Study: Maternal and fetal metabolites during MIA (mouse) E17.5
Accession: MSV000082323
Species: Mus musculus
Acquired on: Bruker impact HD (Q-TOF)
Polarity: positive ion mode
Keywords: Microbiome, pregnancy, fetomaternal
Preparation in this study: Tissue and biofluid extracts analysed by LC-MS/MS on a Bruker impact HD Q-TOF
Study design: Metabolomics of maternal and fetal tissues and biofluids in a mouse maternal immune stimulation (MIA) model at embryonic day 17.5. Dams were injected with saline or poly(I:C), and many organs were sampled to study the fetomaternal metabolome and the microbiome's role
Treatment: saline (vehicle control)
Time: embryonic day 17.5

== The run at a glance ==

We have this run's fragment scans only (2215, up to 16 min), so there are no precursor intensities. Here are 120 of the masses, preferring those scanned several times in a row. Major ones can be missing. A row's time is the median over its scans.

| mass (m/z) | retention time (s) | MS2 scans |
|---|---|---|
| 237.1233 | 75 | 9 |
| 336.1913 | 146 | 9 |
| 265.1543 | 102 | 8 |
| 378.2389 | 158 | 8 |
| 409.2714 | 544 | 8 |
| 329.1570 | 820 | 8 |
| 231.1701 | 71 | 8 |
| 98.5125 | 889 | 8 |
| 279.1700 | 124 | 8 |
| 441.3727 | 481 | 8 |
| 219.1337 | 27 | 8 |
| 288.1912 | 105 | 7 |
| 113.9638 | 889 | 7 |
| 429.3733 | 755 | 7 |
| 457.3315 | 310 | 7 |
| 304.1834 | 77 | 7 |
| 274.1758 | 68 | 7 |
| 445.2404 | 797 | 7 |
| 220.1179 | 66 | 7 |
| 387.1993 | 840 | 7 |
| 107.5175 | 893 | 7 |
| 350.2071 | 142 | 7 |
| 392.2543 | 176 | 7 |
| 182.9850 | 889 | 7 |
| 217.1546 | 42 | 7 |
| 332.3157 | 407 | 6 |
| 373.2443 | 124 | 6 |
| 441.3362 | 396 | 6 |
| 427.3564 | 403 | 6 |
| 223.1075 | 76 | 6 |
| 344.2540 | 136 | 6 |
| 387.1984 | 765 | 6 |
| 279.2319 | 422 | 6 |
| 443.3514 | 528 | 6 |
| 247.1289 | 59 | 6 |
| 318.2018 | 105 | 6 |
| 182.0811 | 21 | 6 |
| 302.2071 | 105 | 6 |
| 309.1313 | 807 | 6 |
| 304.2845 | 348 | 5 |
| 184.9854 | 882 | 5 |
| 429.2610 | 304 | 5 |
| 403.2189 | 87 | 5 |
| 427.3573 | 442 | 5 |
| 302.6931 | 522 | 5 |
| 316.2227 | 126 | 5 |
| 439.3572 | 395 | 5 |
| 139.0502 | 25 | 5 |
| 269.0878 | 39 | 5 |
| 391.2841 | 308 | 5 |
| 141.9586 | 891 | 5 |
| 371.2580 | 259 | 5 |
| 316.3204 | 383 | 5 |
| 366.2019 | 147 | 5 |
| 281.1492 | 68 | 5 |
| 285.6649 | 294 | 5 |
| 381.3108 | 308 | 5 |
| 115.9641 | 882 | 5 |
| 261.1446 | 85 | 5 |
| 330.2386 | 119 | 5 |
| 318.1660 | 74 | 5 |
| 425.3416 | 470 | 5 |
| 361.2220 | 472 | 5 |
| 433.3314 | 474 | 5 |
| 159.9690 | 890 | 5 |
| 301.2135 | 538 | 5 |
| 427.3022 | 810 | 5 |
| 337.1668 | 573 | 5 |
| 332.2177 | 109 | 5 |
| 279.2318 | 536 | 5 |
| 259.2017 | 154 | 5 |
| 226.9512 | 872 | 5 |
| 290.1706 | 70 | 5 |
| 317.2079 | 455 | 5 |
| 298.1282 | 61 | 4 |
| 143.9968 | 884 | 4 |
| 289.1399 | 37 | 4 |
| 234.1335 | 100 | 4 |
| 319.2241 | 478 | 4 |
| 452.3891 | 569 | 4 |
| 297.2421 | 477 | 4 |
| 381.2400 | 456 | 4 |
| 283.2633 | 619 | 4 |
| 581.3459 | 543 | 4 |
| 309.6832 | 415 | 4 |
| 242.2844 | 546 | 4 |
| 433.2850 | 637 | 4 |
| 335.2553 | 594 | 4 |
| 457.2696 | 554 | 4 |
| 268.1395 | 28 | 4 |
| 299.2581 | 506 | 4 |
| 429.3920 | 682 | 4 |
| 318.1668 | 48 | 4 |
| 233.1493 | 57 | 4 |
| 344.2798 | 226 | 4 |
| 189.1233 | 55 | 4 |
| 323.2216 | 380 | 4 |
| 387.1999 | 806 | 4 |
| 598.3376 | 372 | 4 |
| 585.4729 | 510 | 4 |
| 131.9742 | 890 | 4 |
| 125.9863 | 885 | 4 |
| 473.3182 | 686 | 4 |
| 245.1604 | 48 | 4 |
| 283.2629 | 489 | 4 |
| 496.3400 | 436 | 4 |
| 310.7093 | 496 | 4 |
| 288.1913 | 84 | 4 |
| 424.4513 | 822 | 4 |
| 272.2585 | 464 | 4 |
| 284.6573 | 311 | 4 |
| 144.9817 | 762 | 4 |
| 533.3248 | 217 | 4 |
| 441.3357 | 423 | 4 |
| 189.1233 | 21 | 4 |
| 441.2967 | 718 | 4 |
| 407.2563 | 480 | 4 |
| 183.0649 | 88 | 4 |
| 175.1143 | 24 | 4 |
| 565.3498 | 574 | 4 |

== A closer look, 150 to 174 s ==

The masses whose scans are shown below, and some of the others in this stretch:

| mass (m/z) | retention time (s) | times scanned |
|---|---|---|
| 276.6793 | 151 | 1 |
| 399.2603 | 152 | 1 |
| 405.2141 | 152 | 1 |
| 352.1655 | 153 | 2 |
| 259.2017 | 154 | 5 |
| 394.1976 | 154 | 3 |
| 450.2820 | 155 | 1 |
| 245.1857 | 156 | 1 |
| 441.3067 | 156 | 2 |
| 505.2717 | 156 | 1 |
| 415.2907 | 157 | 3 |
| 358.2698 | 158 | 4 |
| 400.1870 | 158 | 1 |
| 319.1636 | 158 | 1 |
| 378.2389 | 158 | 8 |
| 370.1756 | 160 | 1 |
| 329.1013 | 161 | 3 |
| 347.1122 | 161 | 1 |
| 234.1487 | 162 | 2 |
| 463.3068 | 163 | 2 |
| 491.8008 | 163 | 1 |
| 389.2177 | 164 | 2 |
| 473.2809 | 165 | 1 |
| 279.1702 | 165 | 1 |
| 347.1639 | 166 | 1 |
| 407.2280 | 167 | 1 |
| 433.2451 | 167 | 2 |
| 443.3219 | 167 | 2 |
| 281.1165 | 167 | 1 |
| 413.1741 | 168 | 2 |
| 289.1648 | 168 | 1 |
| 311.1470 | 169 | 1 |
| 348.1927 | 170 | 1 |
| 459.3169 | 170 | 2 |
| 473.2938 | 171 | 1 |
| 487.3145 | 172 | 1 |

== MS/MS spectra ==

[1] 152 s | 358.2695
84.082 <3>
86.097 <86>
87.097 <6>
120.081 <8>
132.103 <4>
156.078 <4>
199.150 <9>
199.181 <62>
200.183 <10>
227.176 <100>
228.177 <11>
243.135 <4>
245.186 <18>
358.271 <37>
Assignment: Ion formula C18H36N3O4+; adduct and structure open. (p = 1.00).
Peaks: 358.271 C18H36N3O4+ (precursor) | 245.186 C12H25N2O3+ | 199.181 C11H23N2O+ | 120.081 C8H10N+ | 86.097 C5H12N+

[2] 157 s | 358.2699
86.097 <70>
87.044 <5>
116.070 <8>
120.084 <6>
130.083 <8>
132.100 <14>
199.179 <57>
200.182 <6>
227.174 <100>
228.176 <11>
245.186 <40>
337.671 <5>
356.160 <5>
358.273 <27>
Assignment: Ion formula C18H36N3O4+; adduct and structure open. This scan alone may not settle the call. (p = 0.98).
Peaks: 358.273 C18H36N3O4+ (precursor) | 245.186 C12H25N2O3+ | 199.179 C11H23N2O+ | 116.070 C5H10NO2+ | 87.044 C4H7O2+ | 86.097 C5H12N+

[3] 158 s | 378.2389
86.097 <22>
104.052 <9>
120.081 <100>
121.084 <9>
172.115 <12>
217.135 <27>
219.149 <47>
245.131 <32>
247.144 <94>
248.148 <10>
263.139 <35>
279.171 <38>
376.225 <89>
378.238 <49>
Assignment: [M+H]+ of C20H31N3O4; a weak lead is Val-Phe-Leu, CC(C)CC(NC(=O)C(Cc1ccccc1)NC(=O)C(N)C(C)C)C(=O)O or something close to it. (p = 0.51). Class: Polypeptides.
Peaks: 378.238 C20H32N3O4+ (precursor) | 279.171 C15H23N2O3+ (C5H9NO lost) | 263.139 C14H19N2O3+ | 247.144 C14H19N2O2+ | 219.149 C13H19N2O+ | 120.081 C8H10N+ | 86.097 C5H12N+

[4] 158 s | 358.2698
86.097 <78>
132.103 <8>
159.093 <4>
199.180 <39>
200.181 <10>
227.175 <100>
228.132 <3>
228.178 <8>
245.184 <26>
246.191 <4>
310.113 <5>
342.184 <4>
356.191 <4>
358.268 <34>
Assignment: Ion C18H36N3O4+, likely [M+H]+ of C18H35N3O4; structure open. This scan alone may not settle the call. (p = 0.93).
Structure candidates for C18H35N3O4 [M+H]+, most likely first: Leu-leu-leu, CC(C)CC(N)C(=O)NC(CC(C)C)C(=O)NC(CC(C)C)C(=O)O, p=0.12 | Ile-Ile-Ile, CCC(C)C(N)C(=O)NC(C(=O)NC(C(=O)O)C(C)CC)C(C)CC, p=0.04 | Ile-Leu-Leu, CCC(C)C(N)C(=O)NC(CC(C)C)C(=O)NC(CC(C)C)C(=O)O, p=0.03 | Leu-Ile-Leu, CCC(C)C(NC(=O)C(N)CC(C)C)C(=O)NC(CC(C)C)C(=O)O, p=0.03 | other, p=0.78
Peaks: 358.268 C18H36N3O4+ (precursor) | 227.175 C12H23N2O2+ | 199.180 C11H23N2O+ | 132.103 C6H14NO2+ | 86.097 C5H12N+

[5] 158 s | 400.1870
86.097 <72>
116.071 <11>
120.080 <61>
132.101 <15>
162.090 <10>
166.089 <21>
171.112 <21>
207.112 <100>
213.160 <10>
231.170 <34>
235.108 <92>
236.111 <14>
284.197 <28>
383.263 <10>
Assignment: Ion C21H26N3O5+, likely [M+H]+ of C21H25N3O5; structure open. (p = 0.80).
Structure candidates for C21H25N3O5 [M+H]+, most likely first: Ser-Phe-Phe, NC(CO)C(=O)NC(Cc1ccccc1)C(=O)NC(Cc1ccccc1)C(=O)O, p=0.43 | Ala-Tyr-Phe, CC(N)C(=O)NC(Cc1ccc(O)cc1)C(=O)NC(Cc1ccccc1)C(=O)O, p=0.07 | Phe-Ser-Phe, NC(Cc1ccccc1)C(=O)NC(CO)C(=O)NC(Cc1ccccc1)C(=O)O, p=0.05 | other, p=0.45
Peaks: 235.108 C12H15N2O3+ | 213.160 C11H21N2O2+ | 207.112 C11H15N2O2+ | 171.112 C8H15N2O2+ | 132.101 C6H14NO2+ | 116.071 C5H10NO2+ | 86.097 C5H12N+

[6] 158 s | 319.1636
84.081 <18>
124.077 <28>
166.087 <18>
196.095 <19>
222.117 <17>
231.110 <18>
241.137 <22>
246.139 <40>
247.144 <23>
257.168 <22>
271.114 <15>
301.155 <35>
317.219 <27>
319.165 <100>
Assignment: Fragments with one fitting formula: 84.081 C5H10N+. Formula: undetermined. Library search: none.

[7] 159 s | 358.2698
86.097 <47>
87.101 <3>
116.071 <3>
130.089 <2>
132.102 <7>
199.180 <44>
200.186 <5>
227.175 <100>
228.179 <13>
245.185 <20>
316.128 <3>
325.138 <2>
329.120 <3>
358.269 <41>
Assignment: Ion C18H36N3O4+, likely [M+H]+ of C18H35N3O4; structure open. (p = 0.93).
Structure candidates for C18H35N3O4 [M+H]+, most likely first: Leu-leu-leu, CC(C)CC(N)C(=O)NC(CC(C)C)C(=O)NC(CC(C)C)C(=O)O, p=0.15 | Ile-Ile-Ile, CCC(C)C(N)C(=O)NC(C(=O)NC(C(=O)O)C(C)CC)C(C)CC, p=0.04 | other, p=0.81
Peaks: 358.269 C18H36N3O4+ (precursor) | 245.185 C12H25N2O3+ | 227.175 C12H23N2O2+ | 199.180 C11H23N2O+ | 132.102 C6H14NO2+ | 86.097 C5H12N+

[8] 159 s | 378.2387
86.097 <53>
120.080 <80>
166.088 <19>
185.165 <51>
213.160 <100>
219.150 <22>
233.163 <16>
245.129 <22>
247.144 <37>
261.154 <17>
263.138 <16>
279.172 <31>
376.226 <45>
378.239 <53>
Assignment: [M+H]+ of C20H31N3O4; a weak lead is Val-Leu-Phe, CC(C)CC(NC(=O)C(N)C(C)C)C(=O)NC(Cc1ccccc1)C(=O)O or something close to it. (p = 0.51).
Peaks: 378.239 C20H32N3O4+ (precursor) | 279.172 C18H21N3+• | 263.138 C14H19N2O3+ | 247.144 C14H19N2O2+ | 245.129 C14H17N2O2+ | 213.160 C11H21N2O2+ | 185.165 C10H21N2O+ | 120.080 C8H10N+ | 86.097 C5H12N+

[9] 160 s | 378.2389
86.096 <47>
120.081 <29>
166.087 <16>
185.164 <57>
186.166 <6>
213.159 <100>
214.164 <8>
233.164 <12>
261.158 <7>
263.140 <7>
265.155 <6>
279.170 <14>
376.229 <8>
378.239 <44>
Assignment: [M+H]+ of C20H31N3O4; a weak lead is Val-Leu-Phe, CC(C)CC(NC(=O)C(N)C(C)C)C(=O)NC(Cc1ccccc1)C(=O)O or something close to it. (p = 0.51).
Peaks: 378.239 C20H32N3O4+ (precursor) | 279.170 C15H23N2O3+ (C5H9NO lost) | 265.155 C14H21N2O3+ | 263.140 C14H19N2O3+ | 233.164 C14H21N2O+ | 213.159 C11H21N2O2+ | 166.087 C9H12NO2+ | 120.081 C8H10N+ | 86.096 C5H12N+

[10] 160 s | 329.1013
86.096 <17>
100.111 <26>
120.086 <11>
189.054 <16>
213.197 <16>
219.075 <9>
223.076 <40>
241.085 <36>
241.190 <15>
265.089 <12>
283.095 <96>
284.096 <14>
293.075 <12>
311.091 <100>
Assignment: Neutral losses: H2O to 311.091, CH2O2 to 283.095. Fragments with one fitting formula: 100.111 C6H14N+, 86.096 C5H12N+. Formula: undetermined. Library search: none.

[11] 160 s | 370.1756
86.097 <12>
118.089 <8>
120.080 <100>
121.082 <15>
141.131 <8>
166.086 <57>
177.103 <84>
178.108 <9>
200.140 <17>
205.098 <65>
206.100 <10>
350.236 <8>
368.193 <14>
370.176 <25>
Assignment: Ion formula C20H24N3O4+; adduct and structure open. (p = 0.97).
Peaks: 370.176 C20H24N3O4+ (precursor) | 205.098 C11H13N2O2+ | 200.140 C9H18N3O2+ | 177.103 C10H13N2O+ | 166.086 C9H12NO2+ | 120.080 C8H10N+ | 86.097 C5H12N+

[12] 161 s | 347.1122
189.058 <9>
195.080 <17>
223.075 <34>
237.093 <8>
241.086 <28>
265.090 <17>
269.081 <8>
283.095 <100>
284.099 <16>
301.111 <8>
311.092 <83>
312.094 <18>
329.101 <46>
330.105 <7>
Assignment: Ion C18H19O7+, likely [M+H]+ of C18H18O7; structure open. (p = 0.98).
Peaks: 329.101 C18H17O6+ (H2O lost) | 311.092 C18H15O5+ (2 H2O lost) | 269.081 C16H13O4+ (C2H6O3 lost) | 241.086 C15H13O3+ | 223.075 C15H11O2+ | 195.080 C14H11O+

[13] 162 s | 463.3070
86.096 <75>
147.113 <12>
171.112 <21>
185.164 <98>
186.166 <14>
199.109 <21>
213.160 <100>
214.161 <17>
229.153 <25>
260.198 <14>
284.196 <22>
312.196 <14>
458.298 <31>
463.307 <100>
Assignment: Fragments with one fitting formula: 147.113 C6H15N2O2+, 86.096 C5H12N+. Formula: undetermined. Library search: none.

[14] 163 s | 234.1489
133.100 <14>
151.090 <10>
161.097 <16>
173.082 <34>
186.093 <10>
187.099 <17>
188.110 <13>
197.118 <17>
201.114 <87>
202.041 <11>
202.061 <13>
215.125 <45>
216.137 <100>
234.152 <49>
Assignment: Ion formula C14H20NO2+; adduct and structure open.

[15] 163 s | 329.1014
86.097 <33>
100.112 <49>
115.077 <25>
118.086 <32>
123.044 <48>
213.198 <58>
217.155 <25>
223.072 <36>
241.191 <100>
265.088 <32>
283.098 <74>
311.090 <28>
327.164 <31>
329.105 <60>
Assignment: Comes out with scan 12, and together they fit one molecule, C18H18O7, as [M+H]+ there and [M+H-H2O]+ here. From this scan alone: Neutral losses: H2O to 311.090. Fragments with one fitting formula: 118.086 C5H12NO2+, 100.112 C6H14N+. Formula: undetermined. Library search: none.

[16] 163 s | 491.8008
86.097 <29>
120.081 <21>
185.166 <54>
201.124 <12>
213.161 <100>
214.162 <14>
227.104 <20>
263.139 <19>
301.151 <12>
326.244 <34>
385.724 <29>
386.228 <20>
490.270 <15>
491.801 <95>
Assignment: Fragments with one fitting formula: 120.081 C8H10N+. Formula: undetermined. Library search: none.

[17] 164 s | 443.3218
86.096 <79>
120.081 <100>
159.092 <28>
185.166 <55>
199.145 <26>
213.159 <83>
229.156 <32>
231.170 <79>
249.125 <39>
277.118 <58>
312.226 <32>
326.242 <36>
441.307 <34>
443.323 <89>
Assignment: Ion C22H43N4O5+, likely [M+H]+ of C22H42N4O5; structure open.

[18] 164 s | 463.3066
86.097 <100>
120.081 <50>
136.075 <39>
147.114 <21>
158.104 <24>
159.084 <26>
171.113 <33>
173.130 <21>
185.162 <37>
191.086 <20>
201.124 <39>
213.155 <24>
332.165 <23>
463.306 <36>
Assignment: Fragments with one fitting formula: 171.113 C8H15N2O2+, 120.081 C8H10N+, 86.097 C5H12N+. Formula: undetermined. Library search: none.

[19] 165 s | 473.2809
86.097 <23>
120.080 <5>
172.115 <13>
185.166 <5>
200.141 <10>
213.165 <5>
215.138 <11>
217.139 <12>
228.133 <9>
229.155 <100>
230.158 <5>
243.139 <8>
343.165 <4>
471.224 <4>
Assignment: Ion C22H41N4O5S+, likely [M+H]+ of C22H40N4O5S; structure open. (p = 0.82).
Peaks: 243.139 C16H19O2+ | 229.155 C11H21N2O3+ | 172.115 C9H18NS+ | 120.080 C8H10N+

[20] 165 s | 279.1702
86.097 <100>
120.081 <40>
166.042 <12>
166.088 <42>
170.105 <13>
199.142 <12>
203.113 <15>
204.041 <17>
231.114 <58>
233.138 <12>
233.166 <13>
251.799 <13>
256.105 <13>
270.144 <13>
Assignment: [M+H]+ of C15H22N2O3; a weak lead is H-Ile-Phe, CCC(C)C(N)C(=O)NC(Cc1ccccc1)C(=O)O or something close to it.

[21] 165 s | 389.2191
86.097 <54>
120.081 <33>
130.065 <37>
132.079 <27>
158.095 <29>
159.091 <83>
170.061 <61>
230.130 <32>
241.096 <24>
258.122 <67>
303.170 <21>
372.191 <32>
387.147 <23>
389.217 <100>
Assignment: Best ion formula, uncertain: C20H29N4O4+. This scan alone may not settle the call. (p = 0.72).
Structure candidates for C20H28N4O4 [M+H]+, most likely first: CC(C)CC(NC(=O)C(C)NC(=O)C(N)Cc1c[nH]c2ccccc12)C(=O)O, p=0.13 | CCC(C)C(NC(=O)C(C)NC(=O)C(N)Cc1c[nH]c2ccccc12)C(=O)O, p=0.07 | CC(C)CC(NC(=O)C(Cc1c[nH]c2ccccc12)NC(=O)C(C)N)C(=O)O, p=0.04 | CC(C)CC(NC(=O)C(N)Cc1c[nH]c2ccccc12)C(=O)NC(C)C(=O)O, p=0.04 | other, p=0.72
Peaks: 389.217 C20H29N4O4+ (precursor) | 372.191 C20H26N3O4+ (NH3 lost) | 303.170 C17H23N2O3+ (C3H6N2O lost) | 241.096 C14H13N2O2+ | 230.130 C15H18O2+• | 170.061 C11H8NO+ | 159.091 C10H11N2+ | 130.065 C9H8N+ | 120.081 C8H10N+ | 86.097 C5H12N+

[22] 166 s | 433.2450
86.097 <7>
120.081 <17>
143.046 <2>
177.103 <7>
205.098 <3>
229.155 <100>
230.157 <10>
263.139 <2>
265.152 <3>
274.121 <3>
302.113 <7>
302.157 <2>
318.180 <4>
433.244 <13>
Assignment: Ion C22H33N4O5+, likely [M+H]+ of C22H32N4O5; structure open. (p = 0.96). Class: Polypeptides.
Structure candidates for C22H32N4O5 [M+H]+, most likely first: CCC(C)C(NC(=O)C1CCCN1C(=O)C(Cc1ccccc1)NC(=O)CN)C(=O)O (in silico), p=0.07 | CC(C)CC(NC(=O)C1CCCN1C(=O)C(Cc1ccccc1)NC(=O)CN)C(=O)O (in silico), p=0.03 | other, p=0.90
Peaks: 433.244 C22H33N4O5+ (precursor) | 302.113 C15H16N3O4+ | 229.155 C11H21N2O3+ | 177.103 C10H13N2O+ | 120.081 C8H10N+ | 86.097 C5H12N+

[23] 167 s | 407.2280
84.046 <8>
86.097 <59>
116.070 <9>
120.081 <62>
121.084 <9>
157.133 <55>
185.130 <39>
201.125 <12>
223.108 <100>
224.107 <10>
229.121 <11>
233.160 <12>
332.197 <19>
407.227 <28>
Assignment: Ion C20H31N4O5+, likely [M+H]+ of C20H30N4O5; structure open. (p = 0.94). Class: Polypeptides.
Structure candidates for C20H30N4O5 [M+H]+, most likely first: CC(C)CC(NC(=O)C(C)N)C(=O)NC(Cc1ccccc1)C(=O)NCC(=O)O (in silico), p=0.15 | CCC(C)C(NC(=O)C(C)N)C(=O)NC(Cc1ccccc1)C(=O)NCC(=O)O (in silico), p=0.05 | other, p=0.80
Peaks: 407.227 C20H31N4O5+ (precursor) | 332.197 C18H26N3O3+ (C2H5NO2 lost) | 233.160 C9H21N4O3+ | 223.108 C11H15N2O3+ | 201.125 C12H15N3+• | 157.133 C8H17N2O+ | 120.081 C8H10N+ | 116.070 C5H10NO2+ | 86.097 C5H12N+

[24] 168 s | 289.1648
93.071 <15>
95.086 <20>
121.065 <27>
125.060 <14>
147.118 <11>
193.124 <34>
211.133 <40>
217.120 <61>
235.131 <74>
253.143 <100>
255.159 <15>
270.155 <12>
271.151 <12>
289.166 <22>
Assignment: Best ion formula, uncertain: C14H25O6+.

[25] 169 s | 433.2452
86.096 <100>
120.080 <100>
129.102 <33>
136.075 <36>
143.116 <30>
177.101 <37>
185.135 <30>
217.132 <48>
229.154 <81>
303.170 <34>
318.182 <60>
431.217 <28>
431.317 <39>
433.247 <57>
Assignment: Fragments with one fitting formula: 136.075 C8H10NO+, 129.102 C6H13N2O+, 86.096 C5H12N+. Formula: undetermined. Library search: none.

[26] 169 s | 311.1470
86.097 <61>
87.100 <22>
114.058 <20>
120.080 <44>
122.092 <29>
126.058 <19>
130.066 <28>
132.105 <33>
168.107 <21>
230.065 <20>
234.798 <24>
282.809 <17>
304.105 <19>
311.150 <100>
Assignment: Fragments with one fitting formula: 130.066 C9H8N+, 86.097 C5H12N+. Formula: undetermined. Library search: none.

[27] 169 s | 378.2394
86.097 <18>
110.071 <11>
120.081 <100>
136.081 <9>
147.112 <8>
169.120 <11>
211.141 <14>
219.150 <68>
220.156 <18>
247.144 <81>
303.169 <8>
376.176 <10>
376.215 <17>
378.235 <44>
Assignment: Ion C20H32N3O4+, likely [M+H]+ of C20H31N3O4; structure open. This scan alone may not settle the call. (p = 0.78).
Peaks: 378.235 C20H32N3O4+ (precursor) | 303.169 C17H23N2O3+ (C3H9NO lost) | 247.144 C14H19N2O2+ | 219.150 C13H19N2O+ | 147.112 C6H15N2O2+ | 120.081 C8H10N+ | 110.071 C5H8N3+ | 86.097 C5H12N+

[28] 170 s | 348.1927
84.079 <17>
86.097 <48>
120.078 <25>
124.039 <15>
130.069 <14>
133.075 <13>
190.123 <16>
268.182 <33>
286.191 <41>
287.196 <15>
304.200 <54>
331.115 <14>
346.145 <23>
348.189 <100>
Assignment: Fragments with one fitting formula: 86.097 C5H12N+. Formula: undetermined. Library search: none.

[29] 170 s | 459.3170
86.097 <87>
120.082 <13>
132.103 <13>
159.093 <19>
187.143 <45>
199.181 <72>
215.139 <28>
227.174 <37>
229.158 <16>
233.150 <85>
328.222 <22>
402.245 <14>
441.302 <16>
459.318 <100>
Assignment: Best ion formula, uncertain: C22H43N4O6+. (p = 0.83).
Peaks: 459.318 C22H43N4O6+ (precursor) | 328.222 C16H30N3O4+ | 233.150 C10H21N2O4+ | 229.158 C16H21O+ | 215.139 C10H19N2O3+ | 199.181 C11H23N2O+ | 187.143 C9H19N2O2+ | 86.097 C5H12N+

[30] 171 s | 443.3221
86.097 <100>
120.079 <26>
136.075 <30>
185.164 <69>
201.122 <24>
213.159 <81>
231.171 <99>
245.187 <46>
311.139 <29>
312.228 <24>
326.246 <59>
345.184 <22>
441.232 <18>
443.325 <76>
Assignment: Best ion formula, uncertain: C22H43N4O5+. (p = 0.57).
Peaks: 443.325 C22H43N4O5+ (precursor) | 312.228 C16H30N3O3+ | 231.171 C11H23N2O3+ | 213.159 C11H21N2O2+ | 201.122 C9H17N2O3+ | 185.164 C10H21N2O+ | 136.075 C8H10NO+ | 86.097 C5H12N+

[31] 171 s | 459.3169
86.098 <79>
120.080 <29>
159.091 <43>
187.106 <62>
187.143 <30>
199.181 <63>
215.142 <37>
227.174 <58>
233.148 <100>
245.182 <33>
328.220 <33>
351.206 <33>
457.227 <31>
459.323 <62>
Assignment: Fragments with one fitting formula: 120.080 C8H10N+. Formula: undetermined. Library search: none.

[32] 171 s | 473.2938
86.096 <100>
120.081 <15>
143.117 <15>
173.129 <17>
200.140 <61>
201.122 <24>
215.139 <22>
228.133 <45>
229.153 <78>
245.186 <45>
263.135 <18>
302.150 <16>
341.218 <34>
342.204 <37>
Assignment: Fragments with one fitting formula: 120.081 C8H10N+, 86.096 C5H12N+. Formula: undetermined. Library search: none.

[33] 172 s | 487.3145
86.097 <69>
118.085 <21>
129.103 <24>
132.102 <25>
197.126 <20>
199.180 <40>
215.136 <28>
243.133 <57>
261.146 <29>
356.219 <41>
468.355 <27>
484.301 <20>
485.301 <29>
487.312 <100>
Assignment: Fragments with one fitting formula: 132.102 C6H14NO2+, 129.103 C6H13N2O+, 86.097 C5H12N+. Formula: undetermined. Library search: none.

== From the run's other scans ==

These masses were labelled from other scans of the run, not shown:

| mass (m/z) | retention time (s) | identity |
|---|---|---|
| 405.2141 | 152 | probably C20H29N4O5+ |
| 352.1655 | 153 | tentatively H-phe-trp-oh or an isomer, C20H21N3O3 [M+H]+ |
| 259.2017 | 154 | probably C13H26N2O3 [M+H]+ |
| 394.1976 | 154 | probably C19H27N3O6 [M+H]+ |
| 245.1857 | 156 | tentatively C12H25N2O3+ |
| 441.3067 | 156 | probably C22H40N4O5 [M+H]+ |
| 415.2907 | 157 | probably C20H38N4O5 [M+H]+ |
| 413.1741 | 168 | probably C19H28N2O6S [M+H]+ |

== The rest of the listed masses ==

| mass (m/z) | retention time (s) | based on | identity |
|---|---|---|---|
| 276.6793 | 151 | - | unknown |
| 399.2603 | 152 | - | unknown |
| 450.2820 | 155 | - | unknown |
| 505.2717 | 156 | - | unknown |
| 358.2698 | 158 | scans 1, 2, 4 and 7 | probably C18H35N3O4 [M+H]+ |
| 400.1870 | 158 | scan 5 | probably C21H25N3O5 [M+H]+ |
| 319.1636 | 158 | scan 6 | unknown |
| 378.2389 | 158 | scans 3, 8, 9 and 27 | tentatively Val-Phe-Leu or an isomer, C20H31N3O4 [M+H]+ |
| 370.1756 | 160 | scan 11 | C20H24N3O4+ |
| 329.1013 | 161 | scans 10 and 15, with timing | probably [M+H-H2O]+ of the molecule that gives 347.1122 (C18H18O7) |
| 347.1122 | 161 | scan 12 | probably C18H18O7 [M+H]+ |
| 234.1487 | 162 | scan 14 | probably C14H20NO2+ |
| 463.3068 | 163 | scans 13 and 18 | unknown |
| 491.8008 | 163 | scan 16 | unknown |
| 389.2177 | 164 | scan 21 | tentatively C20H29N4O4+ |
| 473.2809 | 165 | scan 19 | probably C22H40N4O5S [M+H]+ |
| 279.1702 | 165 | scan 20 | tentatively H-Ile-Phe or an isomer, C15H22N2O3 [M+H]+ |
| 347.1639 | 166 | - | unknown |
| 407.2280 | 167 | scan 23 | probably C20H30N4O5 [M+H]+ |
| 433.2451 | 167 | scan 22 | probably C22H32N4O5 [M+H]+ |
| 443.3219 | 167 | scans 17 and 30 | probably C22H42N4O5 [M+H]+ |
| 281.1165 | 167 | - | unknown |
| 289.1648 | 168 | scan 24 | tentatively C14H25O6+ |
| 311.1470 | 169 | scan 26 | unknown |
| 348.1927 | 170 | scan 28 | unknown |
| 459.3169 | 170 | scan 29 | tentatively C22H43N4O6+ |
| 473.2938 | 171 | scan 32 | unknown |
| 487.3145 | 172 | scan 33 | unknown |

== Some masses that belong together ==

- At 161 s, 2 masses probably come from one molecule, C18H18O7: 347.1122 [M+H]+ and 329.1013 [M+H-H2O]+.